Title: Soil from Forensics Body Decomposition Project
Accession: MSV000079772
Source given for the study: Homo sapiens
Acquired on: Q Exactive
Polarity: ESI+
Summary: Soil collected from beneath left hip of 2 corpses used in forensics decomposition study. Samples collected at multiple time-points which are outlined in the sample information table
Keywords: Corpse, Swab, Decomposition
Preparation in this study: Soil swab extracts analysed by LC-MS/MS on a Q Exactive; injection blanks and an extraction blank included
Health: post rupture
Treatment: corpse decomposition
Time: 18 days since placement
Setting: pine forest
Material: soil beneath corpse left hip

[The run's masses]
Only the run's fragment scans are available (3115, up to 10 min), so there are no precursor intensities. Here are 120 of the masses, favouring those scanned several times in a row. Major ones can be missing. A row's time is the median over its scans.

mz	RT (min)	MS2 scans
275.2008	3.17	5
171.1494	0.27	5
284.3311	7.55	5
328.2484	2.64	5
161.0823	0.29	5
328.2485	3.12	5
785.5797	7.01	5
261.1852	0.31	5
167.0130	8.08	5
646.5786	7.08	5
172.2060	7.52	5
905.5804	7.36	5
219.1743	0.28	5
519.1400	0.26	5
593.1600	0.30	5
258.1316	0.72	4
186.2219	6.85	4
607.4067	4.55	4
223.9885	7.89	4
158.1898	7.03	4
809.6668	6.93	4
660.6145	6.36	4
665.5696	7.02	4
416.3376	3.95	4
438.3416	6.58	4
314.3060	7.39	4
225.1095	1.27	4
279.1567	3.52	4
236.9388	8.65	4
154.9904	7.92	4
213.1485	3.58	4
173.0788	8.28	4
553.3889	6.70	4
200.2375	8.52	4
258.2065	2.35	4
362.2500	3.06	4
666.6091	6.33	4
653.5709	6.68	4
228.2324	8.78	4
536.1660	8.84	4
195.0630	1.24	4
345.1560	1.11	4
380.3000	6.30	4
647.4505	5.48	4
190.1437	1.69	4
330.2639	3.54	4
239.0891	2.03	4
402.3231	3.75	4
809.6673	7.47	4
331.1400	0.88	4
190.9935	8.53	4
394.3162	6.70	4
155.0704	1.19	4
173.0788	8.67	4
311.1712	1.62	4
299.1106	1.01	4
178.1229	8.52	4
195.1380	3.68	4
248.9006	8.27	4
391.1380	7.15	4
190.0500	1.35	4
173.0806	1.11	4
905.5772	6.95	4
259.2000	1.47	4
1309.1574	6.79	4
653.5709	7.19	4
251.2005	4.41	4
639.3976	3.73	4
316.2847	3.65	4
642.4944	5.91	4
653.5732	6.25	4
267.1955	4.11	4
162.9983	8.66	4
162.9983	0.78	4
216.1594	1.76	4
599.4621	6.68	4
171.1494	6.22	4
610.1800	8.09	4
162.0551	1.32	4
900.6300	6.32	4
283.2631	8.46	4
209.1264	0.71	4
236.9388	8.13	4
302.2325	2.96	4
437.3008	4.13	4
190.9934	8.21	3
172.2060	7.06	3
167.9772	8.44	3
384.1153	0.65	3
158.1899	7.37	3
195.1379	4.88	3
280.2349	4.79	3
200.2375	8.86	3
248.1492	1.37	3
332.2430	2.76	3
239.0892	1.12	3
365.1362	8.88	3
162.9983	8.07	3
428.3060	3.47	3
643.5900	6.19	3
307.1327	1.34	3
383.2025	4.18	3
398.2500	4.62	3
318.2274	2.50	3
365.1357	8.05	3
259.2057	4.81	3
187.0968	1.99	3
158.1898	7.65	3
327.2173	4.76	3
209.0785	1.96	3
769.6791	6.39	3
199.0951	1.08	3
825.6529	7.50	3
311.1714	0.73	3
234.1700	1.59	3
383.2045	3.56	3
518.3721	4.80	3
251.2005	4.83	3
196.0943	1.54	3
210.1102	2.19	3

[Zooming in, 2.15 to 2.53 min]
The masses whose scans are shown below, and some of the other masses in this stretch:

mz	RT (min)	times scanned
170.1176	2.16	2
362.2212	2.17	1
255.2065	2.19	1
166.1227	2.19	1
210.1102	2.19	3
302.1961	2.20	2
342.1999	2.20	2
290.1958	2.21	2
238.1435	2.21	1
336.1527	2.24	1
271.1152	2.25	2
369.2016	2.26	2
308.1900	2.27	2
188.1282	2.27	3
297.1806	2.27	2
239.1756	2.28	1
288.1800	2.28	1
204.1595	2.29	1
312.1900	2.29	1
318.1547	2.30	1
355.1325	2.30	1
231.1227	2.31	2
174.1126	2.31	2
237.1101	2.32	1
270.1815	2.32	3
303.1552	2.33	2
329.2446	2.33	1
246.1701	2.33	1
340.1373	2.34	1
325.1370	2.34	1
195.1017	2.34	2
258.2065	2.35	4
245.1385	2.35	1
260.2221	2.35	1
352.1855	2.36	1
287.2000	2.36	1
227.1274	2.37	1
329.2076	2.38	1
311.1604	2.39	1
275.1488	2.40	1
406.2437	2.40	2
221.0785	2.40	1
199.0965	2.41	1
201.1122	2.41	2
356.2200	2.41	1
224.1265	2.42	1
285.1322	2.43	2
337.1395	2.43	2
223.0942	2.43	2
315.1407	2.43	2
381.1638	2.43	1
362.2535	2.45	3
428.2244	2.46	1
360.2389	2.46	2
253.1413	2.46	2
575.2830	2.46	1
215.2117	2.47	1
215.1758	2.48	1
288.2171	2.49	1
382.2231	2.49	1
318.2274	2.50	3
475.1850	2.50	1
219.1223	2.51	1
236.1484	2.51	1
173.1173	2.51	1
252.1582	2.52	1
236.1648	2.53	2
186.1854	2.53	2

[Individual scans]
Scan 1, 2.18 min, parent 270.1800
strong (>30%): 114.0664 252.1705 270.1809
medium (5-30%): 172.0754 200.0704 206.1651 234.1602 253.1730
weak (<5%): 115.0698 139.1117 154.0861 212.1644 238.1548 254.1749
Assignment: Likely formula C13H23N3O3 ([M+H]+, ion C13H24N3O3+).
Annotated peaks:
  114.0664 C4H8N3O+
  139.1117 C9H15O+
  154.0861 C8H12NO2+
  206.1651 C12H20N3+
  212.1644 C12H22NO2+
  234.1602 C13H20N3O+
  238.1548 C12H20N3O2+
  252.1705 C13H22N3O2+
  270.1809 precursor

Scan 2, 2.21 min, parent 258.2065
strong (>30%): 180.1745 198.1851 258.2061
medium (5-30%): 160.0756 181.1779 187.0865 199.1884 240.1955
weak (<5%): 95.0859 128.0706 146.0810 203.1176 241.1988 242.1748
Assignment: Likely formula C14H27NO3 ([M+H]+, ion C14H28NO3+). Likely class: Carboxylic acids and derivatives.
Annotated peaks:
  95.0859 C7H11+
  128.0706 C6H10NO2+
  146.0810 C6H12NO3+
  180.1745 C12H22N+
  198.1851 C12H24NO+
  240.1955 C14H26NO2+
  242.1748 C13H24NO3+
  258.2061 precursor

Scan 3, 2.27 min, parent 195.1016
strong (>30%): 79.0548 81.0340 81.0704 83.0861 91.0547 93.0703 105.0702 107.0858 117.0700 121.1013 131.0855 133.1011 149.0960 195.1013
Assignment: The ion is C11H15O3+.
Annotated peaks:
  79.0548 C6H7+
  81.0340 C5H5O+
  81.0704 C6H9+
  83.0861 C6H11+
  91.0547 C7H7+
  93.0703 C7H9+
  105.0702 C8H9+
  107.0858 C8H11+
  117.0700 C9H9+
  131.0855 C10H11+
  149.0960 C10H13O+
  195.1013 precursor

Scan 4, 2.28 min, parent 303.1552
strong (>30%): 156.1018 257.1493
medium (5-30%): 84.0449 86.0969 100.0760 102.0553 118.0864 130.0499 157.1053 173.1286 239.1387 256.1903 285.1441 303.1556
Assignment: Likely formula C13H22N2O6 ([M+H]+, ion C13H23N2O6+). Likely class: Carboxylic acids and derivatives.
Annotated peaks:
  84.0449 C4H6NO+
  86.0969 C5H12N+
  100.0760 C5H10NO+
  102.0553 C4H8NO2+
  118.0864 C5H12NO2+
  130.0499 C5H8NO3+
  156.1018 C8H14NO2+
  173.1286 C8H17N2O2+
  239.1387 C12H19N2O3+
  257.1493 C12H21N2O4+
  285.1441 C13H21N2O5+
  303.1556 precursor

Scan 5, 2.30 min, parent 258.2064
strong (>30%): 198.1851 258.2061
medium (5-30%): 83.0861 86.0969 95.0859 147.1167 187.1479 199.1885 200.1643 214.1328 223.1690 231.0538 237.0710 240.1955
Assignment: Likely formula C14H27NO3 ([M+H]+, ion C14H28NO3+).
Annotated peaks:
  83.0861 C6H11+
  86.0969 C5H12N+
  95.0859 C7H11+
  147.1167 C11H15+
  187.1479 C14H19+
  198.1851 C12H24NO+
  200.1643 C11H22NO2+
  223.1690 C14H23O2+
  240.1955 C14H26NO2+
  258.2061 precursor
Chance of each structure for C14H27NO3 [M+H]+:
  12-acetamidododecanoic acid, CC(=O)NCCCCCCCCCCCC(=O)O: 0.21
  something else: 0.79

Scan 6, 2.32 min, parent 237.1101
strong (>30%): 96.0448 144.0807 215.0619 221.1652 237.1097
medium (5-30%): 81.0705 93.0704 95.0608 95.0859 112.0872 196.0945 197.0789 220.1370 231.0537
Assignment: Tentative composition C11H18NaO4+. This ion alone may not settle the call.

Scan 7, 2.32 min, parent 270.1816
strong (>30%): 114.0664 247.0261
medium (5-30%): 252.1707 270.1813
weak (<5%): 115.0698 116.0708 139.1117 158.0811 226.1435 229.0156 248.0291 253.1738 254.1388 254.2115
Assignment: Likely formula C13H23N3O3 ([M+H]+, ion C13H24N3O3+).
Annotated peaks:
  114.0664 C4H8N3O+
  139.1117 C9H15O+
  252.1707 C13H22N3O2+
  270.1813 precursor

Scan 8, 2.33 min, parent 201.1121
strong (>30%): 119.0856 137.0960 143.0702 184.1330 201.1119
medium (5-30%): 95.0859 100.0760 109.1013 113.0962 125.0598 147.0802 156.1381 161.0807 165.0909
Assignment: Likely formula C10H16O4 ([M+H]+, ion C10H17O4+).
Annotated peaks:
  95.0859 C7H11+
  109.1013 C8H13+
  113.0962 C7H13O+
  119.0856 C9H11+
  125.0598 C7H9O2+
  137.0960 C9H13O+
  143.0702 C7H11O3+
  147.0802 C10H11O+
  161.0807 C7H13O4+
  165.0909 C10H13O2+
  201.1119 precursor

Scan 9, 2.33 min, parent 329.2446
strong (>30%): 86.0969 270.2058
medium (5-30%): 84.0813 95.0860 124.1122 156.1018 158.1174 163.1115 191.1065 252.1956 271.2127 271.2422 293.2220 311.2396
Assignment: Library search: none. Candidate ion formulas, none certain: C17H33N2O4+ 0.10. Fragments with one fitting formula: 124.1122 C8H14N+, 95.0860 C7H11+, 86.0969 C5H12N+, 84.0813 C5H10N+. Often a marker: 86.0969 (leucine or isoleucine immonium), 84.0813 (lysine or pipecolate immonium); isomers are possible.

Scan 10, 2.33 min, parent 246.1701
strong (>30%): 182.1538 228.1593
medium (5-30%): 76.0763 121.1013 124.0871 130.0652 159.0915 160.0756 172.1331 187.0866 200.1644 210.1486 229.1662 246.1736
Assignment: The ion is C12H24NO4+.
Annotated peaks:
  76.0763 C3H10NO+
  130.0652 C9H8N+
  172.1331 C9H18NO2+
  182.1538 C11H20NO+
  200.1644 C11H22NO2+
  210.1486 C12H20NO2+
  228.1593 C12H22NO3+

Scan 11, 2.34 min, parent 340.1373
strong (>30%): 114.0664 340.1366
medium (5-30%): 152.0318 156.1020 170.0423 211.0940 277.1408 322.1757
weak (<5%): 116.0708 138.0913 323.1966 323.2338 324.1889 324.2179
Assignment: The ion is C14H23NNaO7+. This ion alone may not settle the call.

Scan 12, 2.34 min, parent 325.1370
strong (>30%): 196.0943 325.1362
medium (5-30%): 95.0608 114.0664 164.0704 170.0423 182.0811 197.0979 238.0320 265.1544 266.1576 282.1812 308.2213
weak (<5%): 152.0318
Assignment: Comes out with scan 4, and the two masses fit one molecule, C13H22N2O6, as [M+H]+ there and [M+Na]+ here. That would make the ion C13H22N2NaO6+.
Annotated peaks:
  95.0608 C5H7N2+
  152.0318 C5H7NNaO3+
  164.0704 C9H10NO2+
  170.0423 C5H9NNaO4+
  182.0811 C9H12NO3+
  196.0943 C8H15NNaO3+
  238.0320 C8H9NNaO6+
  325.1362 precursor

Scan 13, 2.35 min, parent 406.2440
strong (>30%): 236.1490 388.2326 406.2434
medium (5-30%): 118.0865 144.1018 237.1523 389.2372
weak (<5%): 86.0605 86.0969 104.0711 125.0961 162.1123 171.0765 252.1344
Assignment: Likely formula C19H35NO8 ([M+H]+, ion C19H36NO8+). Likely class: Fatty Acyls.
Annotated peaks:
  86.0605 C4H8NO+
  86.0969 C5H12N+
  118.0865 C5H12NO2+
  144.1018 C7H14NO2+
  162.1123 C7H16NO3+
  236.1490 C10H22NO5+
  388.2326 C19H34NO7+
  406.2434 precursor

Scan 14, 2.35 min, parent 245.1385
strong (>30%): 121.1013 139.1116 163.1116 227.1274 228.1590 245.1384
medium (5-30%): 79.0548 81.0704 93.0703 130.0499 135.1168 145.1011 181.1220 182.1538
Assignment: Likely formula C12H20O5 ([M+H]+, ion C12H21O5+).
Annotated peaks:
  79.0548 C6H7+
  81.0704 C6H9+
  93.0703 C7H9+
  139.1116 C9H15O+
  145.1011 C11H13+
  163.1116 C11H15O+
  181.1220 C11H17O2+
  227.1274 C12H19O4+
  245.1384 precursor
Chance of each structure for C12H20O5 [M+H]+:
  Pandangolide 1a, CC1CCCCCC(O)C(=O)C(O)CC(=O)O1: 0.04
  6-[5-(carboxymethyl)oxolan-2-yl]hexanoic acid, O=C(O)CCCCCC1CCC(CC(=O)O)O1: 0.04
  O=C(O)CCCCCCCC1OC(=O)CC1O: 0.03
  something else: 0.89

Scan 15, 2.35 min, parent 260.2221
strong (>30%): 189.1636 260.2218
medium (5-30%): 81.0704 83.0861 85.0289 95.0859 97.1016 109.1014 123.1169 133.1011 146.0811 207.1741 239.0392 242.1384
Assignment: The ion is C14H30NO3+.
Annotated peaks:
  81.0704 C6H9+
  83.0861 C6H11+
  85.0289 C4H5O2+
  95.0859 C7H11+
  97.1016 C7H13+
  109.1014 C8H13+
  123.1169 C9H15+
  189.1636 C14H21+
  207.1741 C14H23O+
  260.2218 precursor

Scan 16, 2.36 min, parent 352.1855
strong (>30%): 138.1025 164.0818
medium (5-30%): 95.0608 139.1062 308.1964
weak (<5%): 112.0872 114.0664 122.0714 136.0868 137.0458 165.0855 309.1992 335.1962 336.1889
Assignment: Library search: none. No formula scored well. Fragments with one fitting formula: 138.1025 C7H12N3+, 95.0608 C5H7N2+.

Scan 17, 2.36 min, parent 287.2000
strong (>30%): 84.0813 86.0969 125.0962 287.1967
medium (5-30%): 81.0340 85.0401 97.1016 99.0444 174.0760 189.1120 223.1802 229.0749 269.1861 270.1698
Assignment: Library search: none. No formula scored well. Fragments with one fitting formula: 99.0444 C5H7O2+, 97.1016 C7H13+, 86.0969 C5H12N+, 85.0401 C3H5N2O+, 84.0813 C5H10N+, 81.0340 C5H5O+. Often a marker: 86.0969 (leucine or isoleucine immonium), 84.0813 (lysine or pipecolate immonium); isomers are possible.

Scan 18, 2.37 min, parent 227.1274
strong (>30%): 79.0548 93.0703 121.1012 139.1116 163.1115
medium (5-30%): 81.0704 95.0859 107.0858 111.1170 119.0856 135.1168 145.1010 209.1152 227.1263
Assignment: Appears at about the same time as scan 14, and the two masses fit one molecule, C12H20O5, as [M+H]+ there and [M+H-H2O]+ here. That would make the ion C12H19O4+.
Annotated peaks:
  79.0548 C6H7+
  81.0704 C6H9+
  93.0703 C7H9+
  95.0859 C7H11+
  107.0858 C8H11+
  111.1170 C8H15+
  119.0856 C9H11+
  139.1116 C9H15O+
  145.1010 C11H13+
  163.1115 C11H15O+
  227.1263 precursor

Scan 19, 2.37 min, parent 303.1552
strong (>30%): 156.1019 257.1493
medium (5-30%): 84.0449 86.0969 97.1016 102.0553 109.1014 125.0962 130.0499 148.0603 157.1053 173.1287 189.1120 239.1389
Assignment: Likely formula C13H22N2O6 ([M+H]+, ion C13H23N2O6+). Likely class: Carboxylic acids and derivatives.
Annotated peaks:
  84.0449 C4H6NO+
  86.0969 C5H12N+
  97.1016 C7H13+
  102.0553 C4H8NO2+
  109.1014 C8H13+
  130.0499 C5H8NO3+
  148.0603 C5H10NO4+
  156.1019 C8H14NO2+
  173.1287 C8H17N2O2+
  189.1120 C9H17O4+
  239.1389 C12H19N2O3+
  257.1493 C12H21N2O4+

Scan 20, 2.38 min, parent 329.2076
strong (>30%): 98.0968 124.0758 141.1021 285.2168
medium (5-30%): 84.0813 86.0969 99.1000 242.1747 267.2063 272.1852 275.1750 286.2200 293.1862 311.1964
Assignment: Likely formula C16H28N2O5 ([M+H]+, ion C16H29N2O5+).
Annotated peaks:
  84.0813 C5H10N+
  86.0969 C5H12N+
  98.0968 C6H12N+
  124.0758 C7H10NO+
  141.1021 C7H13N2O+
  242.1747 C13H24NO3+
  267.2063 C15H27N2O2+
  272.1852 C14H26NO4+
  275.1750 C16H23N2O2+
  285.2168 C15H29N2O3+
  293.1862 C16H25N2O3+
  311.1964 C16H27N2O4+

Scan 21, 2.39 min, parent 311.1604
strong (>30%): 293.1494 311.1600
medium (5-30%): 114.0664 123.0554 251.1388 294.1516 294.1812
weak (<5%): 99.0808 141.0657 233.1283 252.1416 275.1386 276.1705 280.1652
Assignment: The ion is C15H23N2O5+.
Annotated peaks:
  99.0808 C6H11O+
  123.0554 C6H7N2O+
  141.0657 C6H9N2O2+
  233.1283 C13H17N2O2+
  251.1388 C13H19N2O3+
  275.1386 C15H19N2O3+
  293.1494 C15H21N2O4+
  311.1600 precursor

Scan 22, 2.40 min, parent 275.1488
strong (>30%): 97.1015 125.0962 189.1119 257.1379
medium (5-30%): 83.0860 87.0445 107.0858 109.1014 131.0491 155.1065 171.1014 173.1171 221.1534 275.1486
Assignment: Likely formula C13H22O6 ([M+H]+, ion C13H23O6+).
Annotated peaks:
  83.0860 C6H11+
  87.0445 C4H7O2+
  97.1015 C7H13+
  107.0858 C8H11+
  109.1014 C8H13+
  131.0491 C9H7O+
  155.1065 C9H15O2+
  171.1014 C9H15O3+
  173.1171 C9H17O3+
  189.1119 C9H17O4+
  257.1379 C13H21O5+
  275.1486 precursor

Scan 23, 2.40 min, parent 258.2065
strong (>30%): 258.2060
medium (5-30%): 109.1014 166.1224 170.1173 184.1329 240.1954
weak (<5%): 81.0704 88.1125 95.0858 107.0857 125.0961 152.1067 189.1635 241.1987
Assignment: The ion is C14H28NO3+.
Annotated peaks:
  81.0704 C6H9+
  88.1125 C5H14N+
  95.0858 C7H11+
  107.0857 C8H11+
  109.1014 C8H13+
  170.1173 C9H16NO2+
  184.1329 C10H18NO2+
  240.1954 C14H26NO2+
  258.2060 precursor

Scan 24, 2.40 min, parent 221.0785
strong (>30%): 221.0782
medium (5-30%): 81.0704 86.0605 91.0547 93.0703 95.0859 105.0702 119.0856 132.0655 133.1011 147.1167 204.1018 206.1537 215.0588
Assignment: Likely formula C10H14O4 ([M+Na]+, ion C10H14NaO4+).

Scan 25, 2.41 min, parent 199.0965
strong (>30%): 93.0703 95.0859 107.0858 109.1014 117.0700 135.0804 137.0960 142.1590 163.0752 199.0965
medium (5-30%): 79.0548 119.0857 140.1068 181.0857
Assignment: Comes out with scan 24, and together they fit one molecule, C10H14O4, as [M+Na]+ there and [M+H]+ here. The ion is then C10H15O4+.
Annotated peaks:
  79.0548 C6H7+
  93.0703 C7H9+
  95.0859 C7H11+
  107.0858 C8H11+
  109.1014 C8H13+
  117.0700 C9H9+
  119.0857 C9H11+
  135.0804 C9H11O+
  137.0960 C9H13O+
  163.0752 C10H11O2+
  181.0857 C10H13O3+
  199.0965 precursor

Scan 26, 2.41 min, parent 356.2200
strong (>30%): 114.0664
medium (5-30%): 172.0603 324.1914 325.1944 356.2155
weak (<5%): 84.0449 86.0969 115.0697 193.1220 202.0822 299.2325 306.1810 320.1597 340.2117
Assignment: The ion is C17H30N3O5+.
Annotated peaks:
  114.0664 C4H8N3O+
  172.0603 C7H10NO4+
  324.1914 C16H26N3O4+
  356.2155 precursor

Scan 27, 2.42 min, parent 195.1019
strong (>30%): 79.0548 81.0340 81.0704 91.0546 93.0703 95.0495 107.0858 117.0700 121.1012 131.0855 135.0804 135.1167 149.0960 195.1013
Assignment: The ion is C11H15O3+.
Annotated peaks:
  79.0548 C6H7+
  81.0340 C5H5O+
  81.0704 C6H9+
  91.0546 C7H7+
  93.0703 C7H9+
  95.0495 C6H7O+
  107.0858 C8H11+
  117.0700 C9H9+
  131.0855 C10H11+
  135.0804 C9H11O+
  149.0960 C10H13O+
  195.1013 precursor

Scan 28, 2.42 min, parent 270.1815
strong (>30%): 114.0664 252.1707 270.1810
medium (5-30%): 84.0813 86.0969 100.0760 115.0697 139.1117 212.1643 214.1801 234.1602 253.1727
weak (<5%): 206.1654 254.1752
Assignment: Likely formula C13H23N3O3 ([M+H]+, ion C13H24N3O3+).
Annotated peaks:
  84.0813 C5H10N+
  86.0969 C5H12N+
  100.0760 C5H10NO+
  114.0664 C4H8N3O+
  139.1117 C9H15O+
  206.1654 C12H20N3+
  212.1643 C12H22NO2+
  214.1801 C12H24NO2+
  234.1602 C13H20N3O+
  252.1707 C13H22N3O2+
  270.1810 precursor

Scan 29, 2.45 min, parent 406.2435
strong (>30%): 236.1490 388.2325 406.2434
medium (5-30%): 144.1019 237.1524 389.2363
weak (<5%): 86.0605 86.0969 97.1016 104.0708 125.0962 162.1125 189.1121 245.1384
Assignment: Likely formula C19H35NO8 ([M+H]+, ion C19H36NO8+). Likely class: Fatty Acyls.
Annotated peaks:
  97.1016 C7H13+
  144.1019 C7H14NO2+
  162.1125 C7H16NO3+
  236.1490 C10H22NO5+
  388.2325 C19H34NO7+
  406.2434 precursor

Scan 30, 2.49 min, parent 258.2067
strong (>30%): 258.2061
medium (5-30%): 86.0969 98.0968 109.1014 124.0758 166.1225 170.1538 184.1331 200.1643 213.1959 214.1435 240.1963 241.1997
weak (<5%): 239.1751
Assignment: The ion is C14H28NO3+.
Annotated peaks:
  86.0969 C5H12N+
  98.0968 C6H12N+
  109.1014 C8H13+
  124.0758 C7H10NO+
  170.1538 C10H20NO+
  184.1331 C10H18NO2+
  200.1643 C11H22NO2+
  214.1435 C11H20NO3+
  240.1963 C14H26NO2+
  258.2061 precursor

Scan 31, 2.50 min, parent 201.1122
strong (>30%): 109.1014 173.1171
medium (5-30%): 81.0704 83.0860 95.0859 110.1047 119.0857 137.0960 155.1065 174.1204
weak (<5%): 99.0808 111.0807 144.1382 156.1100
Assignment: The ion is C10H17O4+.
Annotated peaks:
  81.0704 C6H9+
  83.0860 C6H11+
  95.0859 C7H11+
  99.0808 C6H11O+
  109.1014 C8H13+
  119.0857 C9H11+
  137.0960 C9H13O+
  155.1065 C9H15O2+
  173.1171 C9H17O3+

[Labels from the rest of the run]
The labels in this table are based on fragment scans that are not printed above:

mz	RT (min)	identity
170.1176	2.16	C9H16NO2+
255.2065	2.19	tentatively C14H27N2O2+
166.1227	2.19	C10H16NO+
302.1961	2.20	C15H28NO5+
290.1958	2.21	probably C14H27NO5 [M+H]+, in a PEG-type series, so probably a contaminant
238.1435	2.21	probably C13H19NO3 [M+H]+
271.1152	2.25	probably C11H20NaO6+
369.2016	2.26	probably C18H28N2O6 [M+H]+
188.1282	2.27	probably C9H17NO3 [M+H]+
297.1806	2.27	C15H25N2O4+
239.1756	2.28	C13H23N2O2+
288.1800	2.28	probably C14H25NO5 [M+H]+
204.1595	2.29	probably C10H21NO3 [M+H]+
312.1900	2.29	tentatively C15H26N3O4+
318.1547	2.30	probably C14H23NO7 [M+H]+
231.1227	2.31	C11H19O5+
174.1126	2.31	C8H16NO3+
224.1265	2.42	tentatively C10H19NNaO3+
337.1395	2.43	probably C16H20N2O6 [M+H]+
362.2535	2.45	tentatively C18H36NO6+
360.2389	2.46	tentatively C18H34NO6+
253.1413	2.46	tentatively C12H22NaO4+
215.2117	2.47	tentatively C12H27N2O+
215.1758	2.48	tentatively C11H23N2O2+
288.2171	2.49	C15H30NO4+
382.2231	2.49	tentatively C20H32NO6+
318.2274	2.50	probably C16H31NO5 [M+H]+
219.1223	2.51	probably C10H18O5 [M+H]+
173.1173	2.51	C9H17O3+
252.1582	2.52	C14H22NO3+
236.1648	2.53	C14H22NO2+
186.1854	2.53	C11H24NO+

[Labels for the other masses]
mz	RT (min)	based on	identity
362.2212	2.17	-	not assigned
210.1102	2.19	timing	probably [M+Na]+ of the molecule that gives 188.1282 (C9H17NO3)
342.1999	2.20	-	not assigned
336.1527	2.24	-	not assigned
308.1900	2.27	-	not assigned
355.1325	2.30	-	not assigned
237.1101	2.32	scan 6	tentatively C11H18NaO4+
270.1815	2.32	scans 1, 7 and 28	probably C13H23N3O3 [M+H]+
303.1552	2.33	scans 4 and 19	probably C13H22N2O6 [M+H]+
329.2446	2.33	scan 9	not assigned
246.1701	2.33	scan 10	C12H24NO4+, in a PEG-type series, so probably a contaminant
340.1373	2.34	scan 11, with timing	probably [M+Na]+ of the molecule that gives 318.1547 (C14H23NO7)
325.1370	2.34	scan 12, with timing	probably [M+Na]+ of the molecule that gives 303.1552 (C13H22N2O6)
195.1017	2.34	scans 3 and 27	C11H15O3+
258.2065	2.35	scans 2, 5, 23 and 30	probably C14H27NO3 [M+H]+
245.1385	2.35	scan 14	probably C12H20O5 [M+H]+
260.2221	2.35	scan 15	C14H30NO3+
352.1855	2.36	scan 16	not assigned
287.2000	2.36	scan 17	not assigned
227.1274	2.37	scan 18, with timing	probably [M+H-H2O]+ of the molecule that gives 245.1385 (C12H20O5)
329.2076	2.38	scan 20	probably C16H28N2O5 [M+H]+
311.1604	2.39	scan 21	C15H23N2O5+
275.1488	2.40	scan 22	probably C13H22O6 [M+H]+
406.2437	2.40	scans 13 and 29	probably C19H35NO8 [M+H]+
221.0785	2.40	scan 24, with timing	probably [M+Na]+ of the molecule that gives 199.0965 (C10H14O4)
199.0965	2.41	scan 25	probably C10H14O4 [M+H]+
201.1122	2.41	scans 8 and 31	probably C10H16O4 [M+H]+
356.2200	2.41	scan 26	C17H30N3O5+
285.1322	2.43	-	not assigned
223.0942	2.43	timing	probably [M+Na]+ of the molecule that gives 201.1122 (C10H16O4)
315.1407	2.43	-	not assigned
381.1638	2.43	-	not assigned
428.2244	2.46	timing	probably [M+Na]+ of the molecule that gives 406.2437 (C19H35NO8)
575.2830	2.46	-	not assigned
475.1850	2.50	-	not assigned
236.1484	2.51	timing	probably [M+NH4]+ of the molecule that gives 219.1223 (C10H18O5)

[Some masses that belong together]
- At 2.27 min, 2 masses probably come from one molecule, C9H17NO3: 188.1282 [M+H]+ and 210.1102 [M+Na]+.
- At 2.30 min, 2 masses probably come from one molecule, C14H23NO7: 318.1547 [M+H]+ and 340.1373 [M+Na]+.
- At 2.33 min, 2 masses probably come from one molecule, C13H22N2O6: 303.1552 [M+H]+ and 325.1370 [M+Na]+.
- At 2.35 min, 2 masses probably come from one molecule, C12H20O5: 245.1385 [M+H]+ and 227.1274 [M+H-H2O]+.
- At 2.40 min, 2 masses probably come from one molecule, C19H35NO8: 406.2437 [M+H]+ and 428.2244 [M+Na]+.
- At 2.41 min, 2 masses probably come from one molecule, C10H14O4: 199.0965 [M+H]+ and 221.0785 [M+Na]+.
- At 2.41 min, 2 masses probably come from one molecule, C10H16O4: 201.1122 [M+H]+ and 223.0942 [M+Na]+.
- At 2.51 min, 2 masses probably come from one molecule, C10H18O5: 219.1223 [M+H]+ and 236.1484 [M+NH4]+.